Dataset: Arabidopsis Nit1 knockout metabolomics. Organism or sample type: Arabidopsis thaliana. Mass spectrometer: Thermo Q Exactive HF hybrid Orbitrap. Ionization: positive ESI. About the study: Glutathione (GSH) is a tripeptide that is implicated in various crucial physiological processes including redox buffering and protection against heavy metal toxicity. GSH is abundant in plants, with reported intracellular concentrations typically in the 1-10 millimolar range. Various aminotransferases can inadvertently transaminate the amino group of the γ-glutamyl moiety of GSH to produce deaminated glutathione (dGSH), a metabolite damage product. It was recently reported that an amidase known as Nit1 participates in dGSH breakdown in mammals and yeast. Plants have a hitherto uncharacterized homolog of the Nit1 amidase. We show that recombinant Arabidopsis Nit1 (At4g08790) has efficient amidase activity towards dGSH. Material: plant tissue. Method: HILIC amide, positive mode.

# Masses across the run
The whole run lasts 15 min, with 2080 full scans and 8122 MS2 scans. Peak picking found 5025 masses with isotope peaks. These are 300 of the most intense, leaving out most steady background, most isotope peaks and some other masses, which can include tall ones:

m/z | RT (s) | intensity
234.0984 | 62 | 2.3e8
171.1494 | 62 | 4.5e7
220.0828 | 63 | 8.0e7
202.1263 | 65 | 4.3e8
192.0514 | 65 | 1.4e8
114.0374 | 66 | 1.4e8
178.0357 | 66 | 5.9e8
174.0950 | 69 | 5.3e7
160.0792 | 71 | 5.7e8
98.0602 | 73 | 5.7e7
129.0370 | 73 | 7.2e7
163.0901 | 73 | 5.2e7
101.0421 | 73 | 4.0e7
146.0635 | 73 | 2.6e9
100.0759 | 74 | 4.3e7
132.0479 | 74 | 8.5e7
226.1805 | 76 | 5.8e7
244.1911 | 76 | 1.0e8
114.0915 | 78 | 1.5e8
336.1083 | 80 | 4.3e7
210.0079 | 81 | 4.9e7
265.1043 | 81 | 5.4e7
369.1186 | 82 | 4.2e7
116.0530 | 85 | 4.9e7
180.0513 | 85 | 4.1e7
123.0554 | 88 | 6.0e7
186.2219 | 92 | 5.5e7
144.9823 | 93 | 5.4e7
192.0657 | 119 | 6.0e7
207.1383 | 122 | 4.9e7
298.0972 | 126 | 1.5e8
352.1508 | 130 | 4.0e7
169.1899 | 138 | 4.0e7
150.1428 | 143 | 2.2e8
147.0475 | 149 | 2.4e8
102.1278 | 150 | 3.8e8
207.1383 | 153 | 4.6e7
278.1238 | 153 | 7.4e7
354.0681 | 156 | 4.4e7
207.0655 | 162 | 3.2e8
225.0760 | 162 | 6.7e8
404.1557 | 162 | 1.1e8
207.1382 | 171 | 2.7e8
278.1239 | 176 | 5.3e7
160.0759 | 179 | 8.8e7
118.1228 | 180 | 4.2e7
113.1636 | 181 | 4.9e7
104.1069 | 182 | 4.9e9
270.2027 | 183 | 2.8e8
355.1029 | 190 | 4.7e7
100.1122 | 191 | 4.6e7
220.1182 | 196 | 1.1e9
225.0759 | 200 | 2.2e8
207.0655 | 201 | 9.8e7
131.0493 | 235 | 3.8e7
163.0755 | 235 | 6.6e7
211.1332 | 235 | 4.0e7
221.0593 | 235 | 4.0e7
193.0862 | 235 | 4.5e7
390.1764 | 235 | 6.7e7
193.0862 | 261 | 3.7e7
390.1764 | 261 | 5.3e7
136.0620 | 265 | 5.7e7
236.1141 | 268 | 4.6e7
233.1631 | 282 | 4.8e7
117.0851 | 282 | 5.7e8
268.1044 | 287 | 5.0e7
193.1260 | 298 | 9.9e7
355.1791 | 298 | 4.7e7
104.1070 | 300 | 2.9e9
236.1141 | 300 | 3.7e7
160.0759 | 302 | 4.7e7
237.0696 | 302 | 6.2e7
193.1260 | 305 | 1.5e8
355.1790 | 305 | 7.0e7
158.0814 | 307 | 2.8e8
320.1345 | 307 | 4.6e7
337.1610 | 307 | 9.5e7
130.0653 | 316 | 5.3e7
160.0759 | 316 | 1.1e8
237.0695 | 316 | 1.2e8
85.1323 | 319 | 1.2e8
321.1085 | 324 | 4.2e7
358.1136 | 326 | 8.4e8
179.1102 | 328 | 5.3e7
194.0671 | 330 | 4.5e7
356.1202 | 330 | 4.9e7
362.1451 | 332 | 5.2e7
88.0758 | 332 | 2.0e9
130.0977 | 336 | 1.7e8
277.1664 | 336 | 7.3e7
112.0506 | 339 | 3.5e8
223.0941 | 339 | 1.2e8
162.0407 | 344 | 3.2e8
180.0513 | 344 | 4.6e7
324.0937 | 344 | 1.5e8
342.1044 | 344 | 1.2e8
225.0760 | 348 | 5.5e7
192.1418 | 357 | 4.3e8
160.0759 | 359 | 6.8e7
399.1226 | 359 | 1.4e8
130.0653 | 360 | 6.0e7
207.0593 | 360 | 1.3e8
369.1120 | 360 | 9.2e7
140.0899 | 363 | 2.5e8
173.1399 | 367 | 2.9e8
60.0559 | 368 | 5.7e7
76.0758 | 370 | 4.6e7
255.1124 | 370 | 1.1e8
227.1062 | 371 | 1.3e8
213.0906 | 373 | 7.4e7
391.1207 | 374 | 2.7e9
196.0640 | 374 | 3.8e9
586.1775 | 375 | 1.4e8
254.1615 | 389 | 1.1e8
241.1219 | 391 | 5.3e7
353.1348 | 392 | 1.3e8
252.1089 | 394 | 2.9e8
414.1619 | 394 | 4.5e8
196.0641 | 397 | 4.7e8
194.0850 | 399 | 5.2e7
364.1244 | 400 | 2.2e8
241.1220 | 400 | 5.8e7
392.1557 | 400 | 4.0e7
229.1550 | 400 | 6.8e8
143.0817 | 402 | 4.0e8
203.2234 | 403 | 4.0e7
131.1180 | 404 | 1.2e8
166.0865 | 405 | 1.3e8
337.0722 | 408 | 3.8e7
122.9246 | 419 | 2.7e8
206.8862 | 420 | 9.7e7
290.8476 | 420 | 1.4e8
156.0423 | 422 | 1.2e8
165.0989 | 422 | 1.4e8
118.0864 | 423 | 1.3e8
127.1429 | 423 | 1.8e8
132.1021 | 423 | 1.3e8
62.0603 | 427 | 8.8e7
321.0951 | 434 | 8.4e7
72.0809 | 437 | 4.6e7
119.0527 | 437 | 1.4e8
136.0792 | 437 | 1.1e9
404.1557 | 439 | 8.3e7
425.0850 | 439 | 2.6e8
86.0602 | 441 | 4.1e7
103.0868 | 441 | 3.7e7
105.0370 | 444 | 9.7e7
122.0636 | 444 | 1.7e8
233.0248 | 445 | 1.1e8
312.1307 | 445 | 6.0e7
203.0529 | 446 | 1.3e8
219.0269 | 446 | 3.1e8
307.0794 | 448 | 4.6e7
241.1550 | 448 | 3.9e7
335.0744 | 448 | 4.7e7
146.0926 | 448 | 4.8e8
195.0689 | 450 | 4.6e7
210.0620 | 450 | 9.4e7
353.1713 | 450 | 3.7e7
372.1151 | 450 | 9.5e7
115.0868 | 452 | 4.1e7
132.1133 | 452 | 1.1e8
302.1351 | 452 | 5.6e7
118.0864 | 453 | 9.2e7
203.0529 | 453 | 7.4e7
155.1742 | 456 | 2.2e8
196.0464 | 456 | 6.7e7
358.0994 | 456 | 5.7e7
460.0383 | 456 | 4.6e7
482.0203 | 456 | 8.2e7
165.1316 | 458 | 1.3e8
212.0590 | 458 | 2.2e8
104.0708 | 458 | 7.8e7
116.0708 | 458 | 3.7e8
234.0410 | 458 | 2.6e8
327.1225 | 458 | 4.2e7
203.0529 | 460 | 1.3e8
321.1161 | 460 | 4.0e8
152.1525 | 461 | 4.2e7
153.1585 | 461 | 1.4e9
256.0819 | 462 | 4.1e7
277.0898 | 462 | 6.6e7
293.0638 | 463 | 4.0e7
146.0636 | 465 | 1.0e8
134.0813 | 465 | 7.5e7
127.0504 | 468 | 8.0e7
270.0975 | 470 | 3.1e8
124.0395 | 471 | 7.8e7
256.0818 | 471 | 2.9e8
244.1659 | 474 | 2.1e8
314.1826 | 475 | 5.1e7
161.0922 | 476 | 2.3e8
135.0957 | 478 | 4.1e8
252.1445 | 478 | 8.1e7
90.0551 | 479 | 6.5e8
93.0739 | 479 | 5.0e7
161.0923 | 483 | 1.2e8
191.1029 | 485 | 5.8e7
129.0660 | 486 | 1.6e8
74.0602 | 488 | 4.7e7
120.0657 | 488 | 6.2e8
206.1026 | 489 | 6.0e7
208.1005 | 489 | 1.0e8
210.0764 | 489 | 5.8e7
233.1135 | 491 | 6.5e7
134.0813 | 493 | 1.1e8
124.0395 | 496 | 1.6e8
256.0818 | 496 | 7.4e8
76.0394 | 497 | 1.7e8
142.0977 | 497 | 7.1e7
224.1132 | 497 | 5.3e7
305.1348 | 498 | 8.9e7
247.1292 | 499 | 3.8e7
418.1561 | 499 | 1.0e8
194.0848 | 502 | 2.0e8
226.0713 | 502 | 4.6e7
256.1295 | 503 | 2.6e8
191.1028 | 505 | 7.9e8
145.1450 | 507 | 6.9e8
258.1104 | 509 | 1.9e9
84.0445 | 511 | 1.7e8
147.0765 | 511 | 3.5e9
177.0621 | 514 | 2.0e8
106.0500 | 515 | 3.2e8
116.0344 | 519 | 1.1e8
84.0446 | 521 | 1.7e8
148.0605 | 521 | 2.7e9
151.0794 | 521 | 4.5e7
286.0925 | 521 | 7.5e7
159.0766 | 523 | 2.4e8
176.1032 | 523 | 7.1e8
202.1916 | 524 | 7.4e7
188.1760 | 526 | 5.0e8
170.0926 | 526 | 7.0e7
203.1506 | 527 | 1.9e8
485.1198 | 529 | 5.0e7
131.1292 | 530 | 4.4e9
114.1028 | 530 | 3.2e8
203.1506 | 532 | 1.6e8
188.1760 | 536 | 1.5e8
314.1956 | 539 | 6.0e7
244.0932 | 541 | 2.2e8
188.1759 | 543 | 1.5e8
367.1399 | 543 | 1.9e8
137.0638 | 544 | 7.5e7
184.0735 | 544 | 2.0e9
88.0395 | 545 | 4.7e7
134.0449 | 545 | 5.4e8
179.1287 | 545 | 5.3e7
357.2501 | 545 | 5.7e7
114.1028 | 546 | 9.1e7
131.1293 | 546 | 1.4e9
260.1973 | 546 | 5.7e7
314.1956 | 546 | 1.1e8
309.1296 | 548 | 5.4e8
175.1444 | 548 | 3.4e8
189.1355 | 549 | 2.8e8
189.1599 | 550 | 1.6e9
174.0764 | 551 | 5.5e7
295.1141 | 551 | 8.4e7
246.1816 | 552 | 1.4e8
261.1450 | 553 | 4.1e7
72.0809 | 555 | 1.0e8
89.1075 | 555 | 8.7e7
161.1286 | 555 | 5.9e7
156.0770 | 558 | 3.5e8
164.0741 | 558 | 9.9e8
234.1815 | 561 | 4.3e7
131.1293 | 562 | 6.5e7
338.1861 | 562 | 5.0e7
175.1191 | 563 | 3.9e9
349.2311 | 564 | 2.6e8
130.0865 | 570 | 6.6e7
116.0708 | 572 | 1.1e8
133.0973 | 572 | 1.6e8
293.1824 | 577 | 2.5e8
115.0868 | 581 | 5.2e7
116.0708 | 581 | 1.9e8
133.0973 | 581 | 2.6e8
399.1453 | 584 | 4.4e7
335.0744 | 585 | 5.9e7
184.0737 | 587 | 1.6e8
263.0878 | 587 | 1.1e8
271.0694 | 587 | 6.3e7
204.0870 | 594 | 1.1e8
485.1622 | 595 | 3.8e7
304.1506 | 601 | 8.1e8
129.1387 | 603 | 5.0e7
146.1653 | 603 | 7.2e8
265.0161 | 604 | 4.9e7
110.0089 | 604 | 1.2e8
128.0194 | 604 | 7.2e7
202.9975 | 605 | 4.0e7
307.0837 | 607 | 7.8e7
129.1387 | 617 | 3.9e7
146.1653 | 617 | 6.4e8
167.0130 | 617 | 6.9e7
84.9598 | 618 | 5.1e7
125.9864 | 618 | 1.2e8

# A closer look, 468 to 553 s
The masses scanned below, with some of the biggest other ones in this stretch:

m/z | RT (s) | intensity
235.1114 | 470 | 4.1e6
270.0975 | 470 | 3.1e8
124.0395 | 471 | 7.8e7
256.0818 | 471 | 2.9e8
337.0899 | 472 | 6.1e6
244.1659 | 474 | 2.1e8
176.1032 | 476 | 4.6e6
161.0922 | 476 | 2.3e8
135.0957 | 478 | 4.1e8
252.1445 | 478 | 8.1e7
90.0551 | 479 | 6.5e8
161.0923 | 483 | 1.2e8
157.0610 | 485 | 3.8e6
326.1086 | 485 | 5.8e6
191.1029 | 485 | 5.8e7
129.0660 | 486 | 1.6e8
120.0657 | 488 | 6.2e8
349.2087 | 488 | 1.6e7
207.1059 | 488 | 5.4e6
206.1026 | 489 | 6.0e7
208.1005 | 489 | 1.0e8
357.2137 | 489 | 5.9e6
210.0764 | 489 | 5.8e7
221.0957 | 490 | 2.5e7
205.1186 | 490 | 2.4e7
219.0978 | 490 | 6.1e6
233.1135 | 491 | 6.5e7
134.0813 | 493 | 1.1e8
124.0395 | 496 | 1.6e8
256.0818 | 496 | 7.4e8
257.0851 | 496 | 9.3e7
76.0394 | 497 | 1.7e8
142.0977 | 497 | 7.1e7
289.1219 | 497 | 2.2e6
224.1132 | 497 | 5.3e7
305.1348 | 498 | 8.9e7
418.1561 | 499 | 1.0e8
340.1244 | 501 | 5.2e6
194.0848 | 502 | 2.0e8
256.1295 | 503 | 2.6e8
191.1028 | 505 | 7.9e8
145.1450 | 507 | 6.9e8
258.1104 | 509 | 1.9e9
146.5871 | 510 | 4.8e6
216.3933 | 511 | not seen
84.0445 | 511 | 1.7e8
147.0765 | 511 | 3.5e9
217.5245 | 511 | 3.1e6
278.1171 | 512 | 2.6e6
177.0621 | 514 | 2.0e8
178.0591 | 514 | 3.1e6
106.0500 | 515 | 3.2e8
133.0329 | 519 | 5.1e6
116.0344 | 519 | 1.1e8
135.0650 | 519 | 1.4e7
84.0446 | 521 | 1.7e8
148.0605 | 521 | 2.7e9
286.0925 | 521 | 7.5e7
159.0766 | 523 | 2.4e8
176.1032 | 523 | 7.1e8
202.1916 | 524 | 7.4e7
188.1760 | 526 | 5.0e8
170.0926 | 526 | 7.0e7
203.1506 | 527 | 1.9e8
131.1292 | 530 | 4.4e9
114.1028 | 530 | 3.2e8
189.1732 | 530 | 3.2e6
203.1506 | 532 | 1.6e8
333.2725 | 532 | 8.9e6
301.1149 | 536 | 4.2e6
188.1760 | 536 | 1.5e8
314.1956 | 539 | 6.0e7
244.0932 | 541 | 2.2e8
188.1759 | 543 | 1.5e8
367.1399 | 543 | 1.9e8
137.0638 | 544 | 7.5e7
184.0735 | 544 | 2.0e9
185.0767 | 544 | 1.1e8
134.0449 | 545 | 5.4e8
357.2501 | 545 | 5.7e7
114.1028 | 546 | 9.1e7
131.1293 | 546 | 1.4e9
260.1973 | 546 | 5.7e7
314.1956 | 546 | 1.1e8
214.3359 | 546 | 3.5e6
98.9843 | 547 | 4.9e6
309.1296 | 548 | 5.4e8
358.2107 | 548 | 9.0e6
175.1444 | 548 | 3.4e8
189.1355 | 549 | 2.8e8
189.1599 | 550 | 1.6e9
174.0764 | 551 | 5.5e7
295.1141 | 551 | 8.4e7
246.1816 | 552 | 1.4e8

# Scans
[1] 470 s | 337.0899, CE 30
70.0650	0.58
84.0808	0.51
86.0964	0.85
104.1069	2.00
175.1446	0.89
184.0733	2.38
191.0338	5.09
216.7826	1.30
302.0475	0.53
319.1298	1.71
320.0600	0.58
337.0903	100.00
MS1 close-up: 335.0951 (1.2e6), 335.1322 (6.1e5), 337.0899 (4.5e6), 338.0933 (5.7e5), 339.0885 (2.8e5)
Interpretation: Low-mass fragments fit 104.1069 C5H14NO+, 86.0964 C5H12N+, 84.0808 C5H10N+, 70.0650 C4H8N+. Commonly read as 104.1069 (choline), though other structures fit.

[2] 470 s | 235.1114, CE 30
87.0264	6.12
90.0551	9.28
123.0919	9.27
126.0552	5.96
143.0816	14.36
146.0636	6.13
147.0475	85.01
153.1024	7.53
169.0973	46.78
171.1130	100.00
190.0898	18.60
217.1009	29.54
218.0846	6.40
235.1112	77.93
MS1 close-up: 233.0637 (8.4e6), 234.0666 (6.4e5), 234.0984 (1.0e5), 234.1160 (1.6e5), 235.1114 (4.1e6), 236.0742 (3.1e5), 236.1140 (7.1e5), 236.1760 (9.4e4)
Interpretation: Likely formula C9H18N2O3S ([M+H]+, ion C9H19N2O3S+). (p = 0.72). Class: Carboxylic acids and derivatives.
Peak formulas, by exact mass: 235.1112 = C9H19N2O3S+ precursor | 218.0846 = C9H16NO3S+ (NH3 lost) | 217.1009 = C9H17N2O2S+ (H2O lost) | 190.0898 = C8H16NO2S+ (CH3NO lost) | 171.1130 = C8H15N2O2+ (CH4OS lost) | 169.0973 = C8H13N2O2+ | 153.1024 = C8H13N2O+ | 147.0475 = C6H11O2S+ (C3H8N2O lost) | 146.0636 = C6H12NOS+ (C3H7NO2 lost) | 143.0816 = C6H11N2O2+ (C3H8OS lost) | 126.0552 = C6H8NO2+ | 123.0919 = C7H11N2+ | 90.0551 = C3H8NO2+ | 87.0264 = C4H7S+

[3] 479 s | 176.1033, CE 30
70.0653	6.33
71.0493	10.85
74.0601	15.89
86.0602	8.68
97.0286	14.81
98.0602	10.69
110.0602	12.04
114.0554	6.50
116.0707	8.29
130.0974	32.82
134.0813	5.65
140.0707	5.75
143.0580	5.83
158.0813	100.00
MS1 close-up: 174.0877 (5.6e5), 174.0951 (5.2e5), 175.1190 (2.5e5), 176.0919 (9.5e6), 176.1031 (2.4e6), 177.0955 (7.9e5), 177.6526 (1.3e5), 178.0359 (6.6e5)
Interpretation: Likely formula C6H13N3O3 ([M+H]+, ion C6H14N3O3+). The spectrum may be mixed.

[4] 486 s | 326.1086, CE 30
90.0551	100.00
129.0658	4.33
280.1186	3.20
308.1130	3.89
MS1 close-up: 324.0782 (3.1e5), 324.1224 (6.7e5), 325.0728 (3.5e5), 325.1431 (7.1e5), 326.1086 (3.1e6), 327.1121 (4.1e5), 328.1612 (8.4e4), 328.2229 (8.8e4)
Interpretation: Formula candidates: C11H20NO10+ 0.89. If right, neutral C11H19NO10, [M+H]+. Low-mass fragments fit 90.0551 C3H8NO2+.

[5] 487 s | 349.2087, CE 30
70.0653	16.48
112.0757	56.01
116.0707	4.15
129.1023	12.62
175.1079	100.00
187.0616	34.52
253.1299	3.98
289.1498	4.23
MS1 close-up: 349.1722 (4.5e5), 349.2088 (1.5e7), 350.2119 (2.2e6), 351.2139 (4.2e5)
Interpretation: Ion formula C14H29N4O6+; adduct and structure open. (p = 0.99).
Peak formulas, by exact mass: 187.0616 = C9H7N4O+ | 175.1079 = C7H15N2O3+ | 129.1023 = C6H13N2O+ | 116.0707 = C5H10NO2+ | 112.0757 = C6H10NO+ | 70.0653 = C4H8N+

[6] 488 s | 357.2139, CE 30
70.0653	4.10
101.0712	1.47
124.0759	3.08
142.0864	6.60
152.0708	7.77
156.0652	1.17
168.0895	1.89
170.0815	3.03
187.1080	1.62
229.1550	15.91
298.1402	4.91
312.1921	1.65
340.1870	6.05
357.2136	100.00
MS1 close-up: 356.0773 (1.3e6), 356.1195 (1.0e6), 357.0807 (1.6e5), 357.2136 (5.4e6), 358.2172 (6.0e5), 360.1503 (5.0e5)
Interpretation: Tentative composition C16H29N4O5+. (p = 0.87). Class: Carboxylic acids and derivatives.
Peak formulas, by exact mass: 357.2136 = C16H29N4O5+ precursor | 340.1870 = C16H26N3O5+ (NH3 lost) | 312.1921 = C15H26N3O4+ (CH3NO lost) | 298.1402 = C13H20N3O5+ (C3H9N lost) | 229.1550 = C11H21N2O3+ | 187.1080 = C8H15N2O3+ | 170.0815 = C8H12NO3+ | 168.0895 = C8H12N2O2+• | 156.0652 = C7H10NO3+ | 152.0708 = C8H10NO2+ | 142.0864 = C7H12NO2+ | 124.0759 = C7H10NO+ | 101.0712 = C4H9N2O+ | 70.0653 = C4H8N+

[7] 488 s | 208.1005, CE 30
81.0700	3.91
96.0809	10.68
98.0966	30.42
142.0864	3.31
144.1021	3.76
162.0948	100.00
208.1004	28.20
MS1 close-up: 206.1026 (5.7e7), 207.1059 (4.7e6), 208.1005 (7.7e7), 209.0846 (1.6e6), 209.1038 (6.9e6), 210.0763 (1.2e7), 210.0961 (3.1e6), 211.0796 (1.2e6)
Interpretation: Likely formula C8H17NO3S ([M+H]+, ion C8H18NO3S+). (p = 1.00).
Peak formulas, by exact mass: 208.1004 = C8H18NO3S+ precursor | 162.0948 = C7H16NOS+ (CH2O2 lost) | 98.0966 = C6H12N+ | 96.0809 = C6H10N+
Chance of each structure for C8H17NO3S [M+H]+: CS(=O)CCCCCC(N)C(=O)O (in silico): 0.09 | N-hydroxytrihomomethionine, CSCCCCCC(NO)C(=O)O: 0.04 | not listed: 0.87

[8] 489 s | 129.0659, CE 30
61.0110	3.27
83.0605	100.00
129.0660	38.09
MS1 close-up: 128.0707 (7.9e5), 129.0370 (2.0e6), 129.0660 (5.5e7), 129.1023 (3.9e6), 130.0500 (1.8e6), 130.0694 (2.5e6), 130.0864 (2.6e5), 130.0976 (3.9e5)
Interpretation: Ion formula C5H9N2O2+; adduct and structure open. (p = 0.99).
Peak formulas, by exact mass: 129.0660 = C5H9N2O2+ precursor | 83.0605 = C4H7N2+ (CH2O2 lost)

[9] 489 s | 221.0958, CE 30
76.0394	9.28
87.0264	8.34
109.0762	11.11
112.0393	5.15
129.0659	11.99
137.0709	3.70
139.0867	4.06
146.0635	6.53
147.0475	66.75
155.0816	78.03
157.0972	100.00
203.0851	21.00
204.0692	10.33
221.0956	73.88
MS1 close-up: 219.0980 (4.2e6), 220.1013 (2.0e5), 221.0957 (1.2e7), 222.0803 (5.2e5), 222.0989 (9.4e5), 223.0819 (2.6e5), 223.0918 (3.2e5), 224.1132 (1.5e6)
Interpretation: Likely formula C8H16N2O3S ([M+H]+, ion C8H17N2O3S+). (p = 0.87).
Peak formulas, by exact mass: 221.0956 = C8H17N2O3S+ precursor | 204.0692 = C8H14NO3S+ (NH3 lost) | 203.0851 = C8H15N2O2S+ (H2O lost) | 157.0972 = C7H13N2O2+ (CH4OS lost) | 155.0816 = C7H11N2O2+ | 147.0475 = C6H11O2S+ (C2H6N2O lost) | 146.0635 = C6H12NOS+ (C2H5NO2 lost) | 139.0867 = C7H11N2O+ | 129.0659 = C5H9N2O2+ (C3H8OS lost) | 112.0393 = C5H6NO2+ | 109.0762 = C6H9N2+ | 87.0264 = C4H7S+ | 76.0394 = C2H6NO2+

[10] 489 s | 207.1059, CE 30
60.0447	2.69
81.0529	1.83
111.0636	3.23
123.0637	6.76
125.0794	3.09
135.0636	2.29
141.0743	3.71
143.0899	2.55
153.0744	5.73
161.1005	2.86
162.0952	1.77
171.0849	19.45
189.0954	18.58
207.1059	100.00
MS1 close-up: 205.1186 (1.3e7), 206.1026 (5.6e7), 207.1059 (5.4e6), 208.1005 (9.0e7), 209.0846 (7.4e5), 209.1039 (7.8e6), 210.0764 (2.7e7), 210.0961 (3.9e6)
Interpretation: Ion formula C8H16NO5+; adduct and structure open. What was isolated is the M+1 isotope of that ion.

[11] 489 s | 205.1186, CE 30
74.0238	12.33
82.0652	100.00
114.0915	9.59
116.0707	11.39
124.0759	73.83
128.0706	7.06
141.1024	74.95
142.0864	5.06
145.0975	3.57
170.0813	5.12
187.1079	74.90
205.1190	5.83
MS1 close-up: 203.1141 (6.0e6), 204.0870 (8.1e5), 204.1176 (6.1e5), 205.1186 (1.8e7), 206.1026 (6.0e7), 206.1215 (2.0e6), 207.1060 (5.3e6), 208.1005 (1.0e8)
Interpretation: Likely formula C8H16N2O4 ([M+H]+, ion C8H17N2O4+). (p = 0.99).
Peak formulas, by exact mass: 205.1190 = C8H17N2O4+ precursor | 187.1079 = C8H15N2O3+ (H2O lost) | 170.0813 = C8H12NO3+ (H2O + NH3 lost) | 142.0864 = C7H12NO2+ (CH5NO2 lost) | 141.1024 = C7H13N2O+ (CH2O2 + H2O lost) | 128.0706 = C6H10NO2+ (C2H7NO2 lost) | 124.0759 = C7H10NO+ | 116.0707 = C5H10NO2+ (C3H7NO2 lost) | 114.0915 = C6H12NO+ (C2H5NO3 lost) | 82.0652 = C5H8N+ | 74.0238 = C2H4NO2+
Chance of each structure for C8H16N2O4 [M+H]+: CC(=O)NCCC(O)CC(N)C(=O)O (in silico): 0.16 | N6-Acetyl-5S-hydroxy-lysine, CC(=O)NCC(O)CCC(N)C(=O)O: 0.10 | not listed: 0.74

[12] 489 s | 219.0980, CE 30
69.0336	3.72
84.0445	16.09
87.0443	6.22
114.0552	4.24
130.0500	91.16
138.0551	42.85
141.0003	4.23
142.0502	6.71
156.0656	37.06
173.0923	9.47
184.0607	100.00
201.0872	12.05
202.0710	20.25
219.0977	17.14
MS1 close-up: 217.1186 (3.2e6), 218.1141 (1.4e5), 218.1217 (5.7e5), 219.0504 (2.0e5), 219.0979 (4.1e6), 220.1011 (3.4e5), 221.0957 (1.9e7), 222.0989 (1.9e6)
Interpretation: Likely formula C8H14N2O5 ([M+H]+, ion C8H15N2O5+). (p = 0.99).
Peak formulas, by exact mass: 219.0977 = C8H15N2O5+ precursor | 202.0710 = C8H12NO5+ (NH3 lost) | 201.0872 = C8H13N2O4+ (H2O lost) | 184.0607 = C8H10NO4+ (H2O + NH3 lost) | 173.0923 = C7H13N2O3+ (CH2O2 lost) | 156.0656 = C7H10NO3+ (CH5NO2 lost) | 142.0502 = C6H8NO3+ (C2H7NO2 lost) | 138.0551 = C7H8NO2+ | 130.0500 = C5H8NO3+ (C3H7NO2 lost) | 114.0552 = C5H8NO2+ | 87.0443 = C4H7O2+ | 84.0445 = C4H6NO+

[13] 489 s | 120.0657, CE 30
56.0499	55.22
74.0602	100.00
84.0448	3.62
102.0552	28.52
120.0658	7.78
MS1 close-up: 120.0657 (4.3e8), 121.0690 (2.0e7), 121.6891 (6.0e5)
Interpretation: Ion formula C4H10NO3+; adduct and structure open. (p = 1.00). Class: Carboxylic acids and derivatives.
Peak formulas, by exact mass: 120.0658 = C4H10NO3+ precursor | 102.0552 = C4H8NO2+ (H2O lost) | 74.0602 = C3H8NO+ (CH2O2 lost) | 56.0499 = C3H6N+ (CH2O2 + H2O lost)

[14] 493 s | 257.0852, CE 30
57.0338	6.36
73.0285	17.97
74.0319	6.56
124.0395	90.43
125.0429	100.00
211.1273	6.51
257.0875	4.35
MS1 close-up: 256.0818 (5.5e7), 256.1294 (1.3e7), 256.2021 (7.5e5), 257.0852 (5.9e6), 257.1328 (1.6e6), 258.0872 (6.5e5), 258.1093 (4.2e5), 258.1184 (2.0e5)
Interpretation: Ion formula C11H14NO6+; adduct and structure open. (p = 0.98) Class: Organooxygen compounds. What was isolated is the M+1 isotope of that ion.

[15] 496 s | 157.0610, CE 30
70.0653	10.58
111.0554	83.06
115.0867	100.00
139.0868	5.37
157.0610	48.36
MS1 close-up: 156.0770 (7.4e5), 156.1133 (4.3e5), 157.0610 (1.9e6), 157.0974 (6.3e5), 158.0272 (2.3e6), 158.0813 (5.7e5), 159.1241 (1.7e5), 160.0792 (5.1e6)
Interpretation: Ion formula C6H9N2O3+; adduct and structure open.

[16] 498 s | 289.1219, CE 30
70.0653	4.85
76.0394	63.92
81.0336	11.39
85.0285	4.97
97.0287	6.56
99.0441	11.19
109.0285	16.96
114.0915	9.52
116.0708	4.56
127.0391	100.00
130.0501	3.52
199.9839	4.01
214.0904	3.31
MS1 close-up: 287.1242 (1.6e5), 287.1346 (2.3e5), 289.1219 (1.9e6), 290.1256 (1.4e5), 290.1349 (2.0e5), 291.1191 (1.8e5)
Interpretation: Tentative composition C12H21N2O4S+. This ion alone may not settle the call. (p = 0.72).
Peak formulas, by exact mass: 127.0391 = C6H7O3+ | 116.0708 = C5H10NO2+ | 114.0915 = C6H12NO+ | 109.0285 = C6H5O2+ | 99.0441 = C5H7O2+ | 97.0287 = C5H5O2+ | 85.0285 = C4H5O2+ | 81.0336 = C5H5O+ | 76.0394 = C2H6NO2+ | 70.0653 = C4H8N+

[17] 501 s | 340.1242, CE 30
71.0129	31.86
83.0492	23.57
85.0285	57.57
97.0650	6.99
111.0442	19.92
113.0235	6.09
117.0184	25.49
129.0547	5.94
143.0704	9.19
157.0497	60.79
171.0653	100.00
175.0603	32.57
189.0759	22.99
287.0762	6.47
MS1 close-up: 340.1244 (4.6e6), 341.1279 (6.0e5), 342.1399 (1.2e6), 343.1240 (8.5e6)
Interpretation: Likely formula C12H18O10 ([M+NH4]+, ion C12H22NO10+). (p = 0.76).
Peak formulas, by exact mass: 287.0762 = C12H15O8+ (2 H2O + NH3 lost) | 189.0759 = C8H13O5+ | 175.0603 = C7H11O5+ | 171.0653 = C8H11O4+ | 157.0497 = C7H9O4+ | 143.0704 = C7H11O3+ | 129.0547 = C6H9O3+ | 117.0184 = C4H5O4+ | 113.0235 = C5H5O3+ | 111.0442 = C6H7O2+ | 97.0650 = C6H9O+ | 85.0285 = C4H5O2+ | 83.0492 = C5H7O+ | 71.0129 = C3H3O2+
Chance of each structure for C12H18O10 [M+NH4]+: Lepidimoic acid, CC1OC(O)C(OC2OC(C(=O)O)=CC(O)C2O)C(O)C1O: 0.17 | CC(O)C(O)C(O)C(C=O)OC1OC(C(=O)O)=CC(O)C1O: 0.03 | not listed: 0.80

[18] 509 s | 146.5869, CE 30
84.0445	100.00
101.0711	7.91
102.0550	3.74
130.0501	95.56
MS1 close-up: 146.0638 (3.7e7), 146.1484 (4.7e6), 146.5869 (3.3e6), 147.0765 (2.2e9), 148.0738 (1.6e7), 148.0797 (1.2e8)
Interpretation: Not annotated. The spectrum may be mixed.

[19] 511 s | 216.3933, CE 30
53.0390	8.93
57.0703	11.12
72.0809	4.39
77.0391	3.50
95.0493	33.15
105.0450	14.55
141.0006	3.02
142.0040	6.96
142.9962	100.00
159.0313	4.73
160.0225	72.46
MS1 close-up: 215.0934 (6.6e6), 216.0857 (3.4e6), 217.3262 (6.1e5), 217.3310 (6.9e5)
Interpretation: Unassigned.

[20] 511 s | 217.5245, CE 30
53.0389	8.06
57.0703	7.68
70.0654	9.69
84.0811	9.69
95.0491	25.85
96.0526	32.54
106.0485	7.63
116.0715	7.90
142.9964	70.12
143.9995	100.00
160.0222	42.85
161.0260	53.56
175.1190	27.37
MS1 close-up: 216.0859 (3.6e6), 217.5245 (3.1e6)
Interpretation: Not annotated.

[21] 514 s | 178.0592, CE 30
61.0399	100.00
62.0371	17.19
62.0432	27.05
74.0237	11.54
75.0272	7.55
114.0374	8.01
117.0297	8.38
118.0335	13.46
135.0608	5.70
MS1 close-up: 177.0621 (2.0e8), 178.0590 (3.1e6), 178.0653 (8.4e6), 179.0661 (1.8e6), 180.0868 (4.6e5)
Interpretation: [M+Na]+ of C6H9N3O2; best candidate, uncertain: histidine, NC(Cc1c[nH]cn1)C(=O)O. This ion alone may not settle the call. (p = 0.69) The spectrum may be mixed.
Peak formulas, by exact mass: 74.0237 = C2H4NO2+

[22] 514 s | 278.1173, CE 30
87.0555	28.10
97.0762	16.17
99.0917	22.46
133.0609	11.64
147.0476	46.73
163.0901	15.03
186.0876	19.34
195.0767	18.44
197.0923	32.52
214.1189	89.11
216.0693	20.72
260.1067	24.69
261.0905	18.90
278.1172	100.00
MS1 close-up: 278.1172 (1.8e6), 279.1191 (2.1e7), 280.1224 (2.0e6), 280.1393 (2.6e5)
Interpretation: Precursor loses NH3 to 261.0905, H2O to 260.1067. Low-mass fragments fit 99.0917 C5H11N2+, 97.0762 C5H9N2+, 87.0555 C3H7N2O+.

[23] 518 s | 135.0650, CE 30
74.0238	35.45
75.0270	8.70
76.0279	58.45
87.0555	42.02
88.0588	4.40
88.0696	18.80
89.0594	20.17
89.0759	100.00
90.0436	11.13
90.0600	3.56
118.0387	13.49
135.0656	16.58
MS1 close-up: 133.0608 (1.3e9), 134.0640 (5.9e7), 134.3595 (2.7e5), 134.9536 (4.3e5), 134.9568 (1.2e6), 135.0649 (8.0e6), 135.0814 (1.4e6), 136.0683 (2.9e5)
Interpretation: Precursor loses NH3 to 118.0387, CH3NO to 90.0436, CH2O2 to 89.0594. Low-mass fragments fit 89.0594 C4H9O2+, 87.0555 C3H7N2O+, 74.0238 C2H4NO2+. Commonly read as 89.0594 (polyethylene glycol unit), though other structures fit.

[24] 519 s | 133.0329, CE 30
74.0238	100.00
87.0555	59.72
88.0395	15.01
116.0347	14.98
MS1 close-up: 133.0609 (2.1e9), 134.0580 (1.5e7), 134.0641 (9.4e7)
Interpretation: No confident match or formula. The spectrum may be mixed.

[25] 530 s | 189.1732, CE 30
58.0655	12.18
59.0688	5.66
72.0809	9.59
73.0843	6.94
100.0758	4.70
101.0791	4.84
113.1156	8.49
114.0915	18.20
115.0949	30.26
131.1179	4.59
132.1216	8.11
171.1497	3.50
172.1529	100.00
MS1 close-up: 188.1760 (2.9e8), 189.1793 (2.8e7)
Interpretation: Low-mass fragments fit 58.0655 C3H8N+. The spectrum may be mixed.

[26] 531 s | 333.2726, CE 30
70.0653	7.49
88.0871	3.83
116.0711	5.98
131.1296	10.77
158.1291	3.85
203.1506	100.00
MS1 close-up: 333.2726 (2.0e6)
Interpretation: Low-mass fragments fit 131.1296 C5H15N4+, 116.0711 C5H10NO2+, 70.0653 C4H8N+.

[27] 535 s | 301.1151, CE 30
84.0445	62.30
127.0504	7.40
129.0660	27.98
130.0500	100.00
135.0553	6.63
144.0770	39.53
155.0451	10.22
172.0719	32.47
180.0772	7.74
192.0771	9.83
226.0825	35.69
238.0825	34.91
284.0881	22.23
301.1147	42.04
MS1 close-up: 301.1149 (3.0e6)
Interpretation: Likely formula C11H16N4O6 ([M+H]+, ion C11H17N4O6+). (p = 0.85). Class: Carboxylic acids and derivatives.
Peak formulas, by exact mass: 301.1147 = C11H17N4O6+ precursor | 284.0881 = C11H14N3O6+ (NH3 lost) | 238.0825 = C10H12N3O4+ (CH5NO2 lost) | 226.0825 = C9H12N3O4+ (C2H5NO2 lost) | 192.0771 = C9H10N3O2+ | 180.0772 = C8H10N3O2+ | 172.0719 = C6H10N3O3+ | 155.0451 = C6H7N2O3+ | 144.0770 = C5H10N3O2+ | 135.0553 = C7H7N2O+ | 130.0500 = C5H8NO3+ | 129.0660 = C5H9N2O2+ | 127.0504 = C5H7N2O2+ | 84.0445 = C4H6NO+
Chance of each structure for C11H16N4O6 [M+H]+: N#CCC(NC(=O)CCC(N)C(=O)O)C(=O)NCC(=O)O (in silico): 0.11 | not listed: 0.89

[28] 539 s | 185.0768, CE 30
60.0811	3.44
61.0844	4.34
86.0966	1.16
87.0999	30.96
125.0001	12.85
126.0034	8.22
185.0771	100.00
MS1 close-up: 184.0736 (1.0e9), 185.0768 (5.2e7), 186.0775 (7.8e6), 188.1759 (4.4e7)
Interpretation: Ion formula C5H15NO4P+; adduct and structure open. What was isolated is the M+1 isotope of that ion.

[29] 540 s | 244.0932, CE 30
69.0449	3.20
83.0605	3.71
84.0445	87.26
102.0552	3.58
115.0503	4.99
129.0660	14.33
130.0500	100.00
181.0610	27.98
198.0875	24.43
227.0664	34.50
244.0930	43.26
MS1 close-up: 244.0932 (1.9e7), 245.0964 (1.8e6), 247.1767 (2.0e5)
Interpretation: Likely gamma-Glutamyl-beta-cyanoalanine, N#CCC(NC(=O)CCC(N)C(=O)O)C(=O)O (C9H13N3O5, [M+H]+). (p = 0.74).
Peak formulas, by exact mass: 244.0930 = C9H14N3O5+ precursor | 227.0664 = C9H11N2O5+ (NH3 lost) | 198.0875 = C8H12N3O3+ (CH2O2 lost) | 181.0610 = C8H9N2O3+ (CH5NO2 lost) | 130.0500 = C5H8NO3+ from *C(=O)CCC(N)C(=O)O | 129.0660 = C5H9N2O2+ | 115.0503 = C4H7N2O2+ from *NC(CC#N)C(=O)O | 84.0445 = C4H6NO+
Chance of each structure for C9H13N3O5 [M+H]+: gamma-Glutamyl-beta-cyanoalanine, N#CCC(NC(=O)CCC(N)C(=O)O)C(=O)O: 0.74 | not listed: 0.26

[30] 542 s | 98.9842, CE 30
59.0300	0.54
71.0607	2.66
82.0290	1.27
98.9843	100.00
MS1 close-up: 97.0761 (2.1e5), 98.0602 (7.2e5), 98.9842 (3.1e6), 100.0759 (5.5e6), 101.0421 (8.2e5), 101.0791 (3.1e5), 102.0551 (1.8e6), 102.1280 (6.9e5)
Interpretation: Ion formula H4O4P+; adduct and structure open. May be an in-source fragment.

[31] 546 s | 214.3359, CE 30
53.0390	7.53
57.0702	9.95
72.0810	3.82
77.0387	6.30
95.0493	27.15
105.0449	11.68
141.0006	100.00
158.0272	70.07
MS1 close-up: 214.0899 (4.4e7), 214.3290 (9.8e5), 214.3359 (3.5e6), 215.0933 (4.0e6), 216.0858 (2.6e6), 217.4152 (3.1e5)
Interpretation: Unassigned. The spectrum may be mixed.

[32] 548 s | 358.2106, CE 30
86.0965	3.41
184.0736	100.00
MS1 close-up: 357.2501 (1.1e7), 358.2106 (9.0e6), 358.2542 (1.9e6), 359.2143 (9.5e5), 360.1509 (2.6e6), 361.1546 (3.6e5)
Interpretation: Formula candidates: C18H29N3NaO3+ 0.12.

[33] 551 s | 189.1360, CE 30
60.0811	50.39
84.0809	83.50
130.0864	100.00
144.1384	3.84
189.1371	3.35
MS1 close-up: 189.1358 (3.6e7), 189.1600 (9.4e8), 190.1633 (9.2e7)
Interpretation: Low-mass fragments fit 130.0864 C6H12NO2+, 84.0809 C5H10N+, 60.0811 C3H10N+. Commonly read as 84.0809 (lysine or pipecolate immonium), though other structures fit. The spectrum may be mixed.

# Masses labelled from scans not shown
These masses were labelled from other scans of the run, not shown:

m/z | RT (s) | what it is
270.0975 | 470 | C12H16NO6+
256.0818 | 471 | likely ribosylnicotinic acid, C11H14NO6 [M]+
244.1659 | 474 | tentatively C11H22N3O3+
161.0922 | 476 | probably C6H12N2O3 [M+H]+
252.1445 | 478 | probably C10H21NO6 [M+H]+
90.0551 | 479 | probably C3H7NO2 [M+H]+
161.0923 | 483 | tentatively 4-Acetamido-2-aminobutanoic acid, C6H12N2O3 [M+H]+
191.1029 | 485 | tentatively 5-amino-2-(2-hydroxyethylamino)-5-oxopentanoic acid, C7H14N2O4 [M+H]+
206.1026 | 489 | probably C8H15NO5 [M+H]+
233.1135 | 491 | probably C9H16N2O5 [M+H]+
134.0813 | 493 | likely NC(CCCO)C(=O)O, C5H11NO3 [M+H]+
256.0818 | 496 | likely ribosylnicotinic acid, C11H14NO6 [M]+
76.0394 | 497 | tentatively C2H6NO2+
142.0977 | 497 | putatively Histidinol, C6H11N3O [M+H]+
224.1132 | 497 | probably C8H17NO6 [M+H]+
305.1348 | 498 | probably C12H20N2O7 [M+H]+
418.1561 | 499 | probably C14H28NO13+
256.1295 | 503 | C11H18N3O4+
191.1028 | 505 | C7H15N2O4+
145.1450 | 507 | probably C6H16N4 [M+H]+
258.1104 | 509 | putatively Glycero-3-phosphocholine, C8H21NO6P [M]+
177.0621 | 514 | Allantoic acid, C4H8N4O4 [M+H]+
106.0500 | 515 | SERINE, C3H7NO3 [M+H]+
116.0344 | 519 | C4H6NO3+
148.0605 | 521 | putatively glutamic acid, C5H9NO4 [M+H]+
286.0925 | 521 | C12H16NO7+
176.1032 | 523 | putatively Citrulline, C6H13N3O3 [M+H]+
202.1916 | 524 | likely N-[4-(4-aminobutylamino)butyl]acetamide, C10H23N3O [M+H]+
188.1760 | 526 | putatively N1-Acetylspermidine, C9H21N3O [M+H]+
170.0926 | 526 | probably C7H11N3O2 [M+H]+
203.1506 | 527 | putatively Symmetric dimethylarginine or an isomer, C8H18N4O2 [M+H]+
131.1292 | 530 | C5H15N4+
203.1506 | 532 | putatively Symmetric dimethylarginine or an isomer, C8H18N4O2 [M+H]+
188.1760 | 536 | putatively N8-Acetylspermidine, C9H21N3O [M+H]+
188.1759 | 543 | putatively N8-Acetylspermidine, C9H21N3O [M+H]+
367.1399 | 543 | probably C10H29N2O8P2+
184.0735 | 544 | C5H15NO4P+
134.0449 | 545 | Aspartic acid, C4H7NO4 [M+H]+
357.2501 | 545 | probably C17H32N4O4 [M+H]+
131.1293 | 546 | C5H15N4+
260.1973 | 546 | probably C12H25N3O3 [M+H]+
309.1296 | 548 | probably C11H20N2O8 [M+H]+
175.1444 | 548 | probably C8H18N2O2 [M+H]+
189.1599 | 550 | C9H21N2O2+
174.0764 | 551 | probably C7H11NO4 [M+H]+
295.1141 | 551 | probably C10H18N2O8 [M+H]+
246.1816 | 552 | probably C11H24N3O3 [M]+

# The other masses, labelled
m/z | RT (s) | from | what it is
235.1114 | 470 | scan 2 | probably C9H18N2O3S [M+H]+
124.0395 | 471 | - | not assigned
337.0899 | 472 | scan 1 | not assigned
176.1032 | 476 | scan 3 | probably C6H13N3O3 [M+H]+ (the spectrum may be mixed)
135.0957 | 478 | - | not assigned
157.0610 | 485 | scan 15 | probably C6H9N2O3+
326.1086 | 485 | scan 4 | not assigned
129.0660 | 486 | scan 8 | C5H9N2O2+
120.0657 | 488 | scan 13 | C4H10NO3+
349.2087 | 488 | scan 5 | C14H29N4O6+
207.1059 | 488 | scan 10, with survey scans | probably an isotope peak of 206.1026
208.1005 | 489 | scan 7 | probably C8H17NO3S [M+H]+
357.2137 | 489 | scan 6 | tentatively C16H29N4O5+
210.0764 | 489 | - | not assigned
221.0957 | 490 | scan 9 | probably C8H16N2O3S [M+H]+
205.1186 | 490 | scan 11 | probably C8H16N2O4 [M+H]+
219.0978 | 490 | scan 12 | probably C8H14N2O5 [M+H]+
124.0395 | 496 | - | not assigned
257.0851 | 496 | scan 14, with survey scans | probably an isotope peak of 256.0818
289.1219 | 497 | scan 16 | tentatively C12H21N2O4S+
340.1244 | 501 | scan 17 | probably C12H18O10 [M+NH4]+
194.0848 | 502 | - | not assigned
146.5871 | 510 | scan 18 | not assigned
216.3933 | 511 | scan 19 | not assigned
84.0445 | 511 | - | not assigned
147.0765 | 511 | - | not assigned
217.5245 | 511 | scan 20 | not assigned
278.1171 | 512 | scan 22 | not assigned
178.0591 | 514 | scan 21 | tentatively histidine, C6H9N3O2 [M+Na]+ (the spectrum may be mixed)
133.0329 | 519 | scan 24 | not assigned
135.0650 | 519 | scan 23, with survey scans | probably an isotope peak of 133.0609
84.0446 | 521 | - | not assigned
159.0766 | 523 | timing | probably [M+H-NH3]+ of the molecule that gives 176.1032 (putatively Citrulline)
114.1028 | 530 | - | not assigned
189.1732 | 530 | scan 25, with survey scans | probably an isotope peak of 188.1760
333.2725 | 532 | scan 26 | not assigned
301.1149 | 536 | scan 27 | probably C11H16N4O6 [M+H]+
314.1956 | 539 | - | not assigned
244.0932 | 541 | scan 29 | likely gamma-Glutamyl-beta-cyanoalanine, C9H13N3O5 [M+H]+
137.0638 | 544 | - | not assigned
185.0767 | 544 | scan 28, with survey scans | probably an isotope peak of 184.0735
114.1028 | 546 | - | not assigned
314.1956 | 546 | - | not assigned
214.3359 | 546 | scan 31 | not assigned
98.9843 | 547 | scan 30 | probably H4O4P+
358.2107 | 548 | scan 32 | not assigned
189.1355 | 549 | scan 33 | not assigned

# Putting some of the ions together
- At 523 s, 2 masses probably come from one molecule, putatively Citrulline (C6H13N3O3): 176.1032 [M+H]+ and 159.0766 [M+H-NH3]+.